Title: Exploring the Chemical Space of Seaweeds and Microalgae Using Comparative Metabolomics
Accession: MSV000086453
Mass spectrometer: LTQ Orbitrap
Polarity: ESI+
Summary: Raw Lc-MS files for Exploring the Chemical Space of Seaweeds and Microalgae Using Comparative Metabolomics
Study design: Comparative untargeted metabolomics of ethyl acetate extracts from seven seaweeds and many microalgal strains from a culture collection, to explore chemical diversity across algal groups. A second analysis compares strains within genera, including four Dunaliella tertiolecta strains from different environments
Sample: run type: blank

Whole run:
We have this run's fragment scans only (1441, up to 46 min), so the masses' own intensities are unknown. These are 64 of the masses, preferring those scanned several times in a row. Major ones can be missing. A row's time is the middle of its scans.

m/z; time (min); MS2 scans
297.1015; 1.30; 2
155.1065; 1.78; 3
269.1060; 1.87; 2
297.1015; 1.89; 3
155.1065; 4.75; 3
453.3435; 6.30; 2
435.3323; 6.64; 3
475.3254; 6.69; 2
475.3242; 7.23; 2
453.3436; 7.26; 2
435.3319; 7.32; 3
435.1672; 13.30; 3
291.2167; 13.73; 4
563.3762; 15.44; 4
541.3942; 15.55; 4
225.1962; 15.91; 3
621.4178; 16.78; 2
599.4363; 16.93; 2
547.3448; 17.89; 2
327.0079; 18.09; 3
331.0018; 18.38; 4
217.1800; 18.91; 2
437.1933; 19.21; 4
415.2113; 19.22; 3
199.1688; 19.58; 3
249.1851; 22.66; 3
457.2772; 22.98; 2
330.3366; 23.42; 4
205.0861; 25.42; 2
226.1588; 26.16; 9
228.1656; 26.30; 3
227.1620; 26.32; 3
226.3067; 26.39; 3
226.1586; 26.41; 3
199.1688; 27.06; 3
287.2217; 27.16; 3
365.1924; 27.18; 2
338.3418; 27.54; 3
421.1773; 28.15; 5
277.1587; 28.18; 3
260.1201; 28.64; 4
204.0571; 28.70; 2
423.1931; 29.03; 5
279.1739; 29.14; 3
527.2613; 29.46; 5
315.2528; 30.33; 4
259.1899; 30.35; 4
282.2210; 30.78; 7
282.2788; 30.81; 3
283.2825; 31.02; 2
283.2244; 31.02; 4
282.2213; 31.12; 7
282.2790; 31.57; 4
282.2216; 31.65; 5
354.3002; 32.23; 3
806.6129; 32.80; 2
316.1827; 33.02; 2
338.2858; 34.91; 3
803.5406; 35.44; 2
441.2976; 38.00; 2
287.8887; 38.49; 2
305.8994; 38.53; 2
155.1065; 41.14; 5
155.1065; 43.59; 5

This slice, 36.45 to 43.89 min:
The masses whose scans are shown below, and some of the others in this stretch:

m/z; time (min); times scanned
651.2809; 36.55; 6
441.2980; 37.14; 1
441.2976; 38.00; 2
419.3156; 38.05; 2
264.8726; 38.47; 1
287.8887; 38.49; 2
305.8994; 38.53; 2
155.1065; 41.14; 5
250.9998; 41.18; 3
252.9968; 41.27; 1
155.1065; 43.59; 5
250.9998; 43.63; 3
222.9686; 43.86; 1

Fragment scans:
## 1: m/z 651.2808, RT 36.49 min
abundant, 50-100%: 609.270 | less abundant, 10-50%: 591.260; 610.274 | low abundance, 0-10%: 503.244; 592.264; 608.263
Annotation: Losses from the precursor: C2H2O to 609.270, C2H4O2 to 591.260. No confident formula. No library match.

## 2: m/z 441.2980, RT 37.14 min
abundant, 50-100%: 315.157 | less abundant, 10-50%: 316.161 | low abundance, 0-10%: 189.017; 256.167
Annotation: Likely Diisononyl phthalate, CC(C)CCCCCCOC(=O)c1ccccc1C(=O)OCCCCCCC(C)C or a close isomer (C26H42O4, [M+Na]+). Estimated probability 0.79. Likely class: Benzene and substituted derivatives.
Ranked candidates for C26H42O4 [M+Na]+:
  Diisononyl phthalate, CC(C)CCCCCCOC(=O)c1ccccc1C(=O)OCCCCCCC(C)C (0.38)
  Bis(3,5,5-trimethylhexyl) phthalate, CC(CCOC(=O)c1ccccc1C(=O)OCCC(C)CC(C)(C)C)CC(C)(C)C (0.10)
  Di(2,6-dimethyl-4-heptyl) phthalate, CC(C)CC(CC(C)C)OC(=O)c1ccccc1C(=O)OC(CC(C)C)CC(C)C (0.06)
  bis(2,4-dimethylheptyl) benzene-1,2-dicarboxylate, CCCC(C)CC(C)COC(=O)c1ccccc1C(=O)OCC(C)CC(C)CCC (0.06)
  Dinonyl phthalate, CCCCCCCCCOC(=O)c1ccccc1C(=O)OCCCCCCCCC (0.05)
  something else (0.35)
Peak formulas, by exact mass:
  315.157: C17H24NaO4+

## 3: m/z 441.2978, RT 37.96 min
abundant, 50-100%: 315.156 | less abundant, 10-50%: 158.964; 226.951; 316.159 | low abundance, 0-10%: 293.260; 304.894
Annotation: Ion C26H42NaO4+, likely [M+Na]+ of C26H42O4; structure open. This ion alone may not settle the call. Estimated probability 0.91.
Peak formulas, by exact mass:
  315.156: C17H24NaO4+

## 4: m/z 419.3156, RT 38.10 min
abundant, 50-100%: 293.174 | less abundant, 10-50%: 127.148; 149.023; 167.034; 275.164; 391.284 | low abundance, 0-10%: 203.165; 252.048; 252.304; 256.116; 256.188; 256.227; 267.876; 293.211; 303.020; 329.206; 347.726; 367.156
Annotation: Appears at about the same time as scan 3, and together they fit one molecule, C26H42O4, as [M+Na]+ there and [M+H]+ here. The ion is then C26H43O4+.
Ranked candidates for C26H42O4 [M+H]+:
  Diisononyl phthalate, CC(C)CCCCCCOC(=O)c1ccccc1C(=O)OCCCCCCC(C)C (0.25)
  Bis(3,5,5-trimethylhexyl) phthalate, CC(CCOC(=O)c1ccccc1C(=O)OCCC(C)CC(C)(C)C)CC(C)(C)C (0.11)
  bis(3,5,5-trimethylhexyl) benzene-1,4-dicarboxylate, CC(CCOC(=O)c1ccc(C(=O)OCCC(C)CC(C)(C)C)cc1)CC(C)(C)C (0.09)
  Di(2,6-dimethyl-4-heptyl) phthalate, CC(C)CC(CC(C)C)OC(=O)c1ccccc1C(=O)OC(CC(C)C)CC(C)C (0.04)
  something else (0.51)
Peak formulas, by exact mass:
  127.148: C9H19+
  149.023: C8H5O3+
  167.034: C8H7O4+
  275.164: C17H23O3+
  293.174: C17H25O4+
  293.211: C18H29O3+
  391.284: C24H39O4+ (C2H4 lost)

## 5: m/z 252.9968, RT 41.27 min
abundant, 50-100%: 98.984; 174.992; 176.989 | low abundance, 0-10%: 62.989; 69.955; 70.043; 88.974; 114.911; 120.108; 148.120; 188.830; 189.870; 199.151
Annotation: Tentative composition C6H14Cl2O4P+. The selected precursor is its M+2 isotope peak. Estimated probability 0.59.

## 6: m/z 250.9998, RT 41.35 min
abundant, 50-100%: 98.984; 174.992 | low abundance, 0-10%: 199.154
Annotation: Tentative composition C6H14Cl2O4P+. Estimated probability 0.52.
Ranked candidates for C6H13Cl2O4P [M+H]+:
  Bis-(1-chloro-2-propyl) phosphate, CC(CCl)OP(=O)(O)OC(C)CCl (0.43)
  something else (0.57)

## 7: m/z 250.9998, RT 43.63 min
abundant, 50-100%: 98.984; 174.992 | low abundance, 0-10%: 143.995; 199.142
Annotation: Candidate ion formulas, none certain: C5H8N4O4PS+ 0.14. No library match.

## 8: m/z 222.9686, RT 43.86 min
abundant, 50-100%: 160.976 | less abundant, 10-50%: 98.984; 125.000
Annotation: Tentative composition C4H10Cl2O4P+. Estimated probability 0.71. Likely class: Organic phosphoric acids and derivatives. Possibly formed in the source.

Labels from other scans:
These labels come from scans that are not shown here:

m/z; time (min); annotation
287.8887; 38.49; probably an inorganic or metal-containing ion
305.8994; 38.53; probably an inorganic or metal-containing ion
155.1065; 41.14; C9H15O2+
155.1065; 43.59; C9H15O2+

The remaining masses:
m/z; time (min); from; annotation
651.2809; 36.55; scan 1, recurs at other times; no label (perhaps background, or a peak's tail)
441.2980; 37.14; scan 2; likely Diisononyl phthalate or an isomer, C26H42O4 [M+Na]+, usually a lab contaminant
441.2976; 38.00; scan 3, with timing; probably [M+Na]+ of the molecule that gives 419.3156 (C26H42O4)
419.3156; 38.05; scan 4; probably C26H42O4 [M+H]+
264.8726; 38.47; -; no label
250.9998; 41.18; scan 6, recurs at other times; tentatively C6H14Cl2O4P+ (perhaps background, or a peak's tail)
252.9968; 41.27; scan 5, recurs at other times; perhaps an isotope peak of C6H14Cl2O4P+ (perhaps background, or a peak's tail)
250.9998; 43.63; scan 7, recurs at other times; no label (perhaps background, or a peak's tail)
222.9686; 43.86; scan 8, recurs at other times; tentatively C4H10Cl2O4P+ (perhaps background, or a peak's tail)

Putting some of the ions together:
- At 38.05 min, 2 masses probably come from one molecule, C26H42O4: 419.3156 [M+H]+ and 441.2976 [M+Na]+.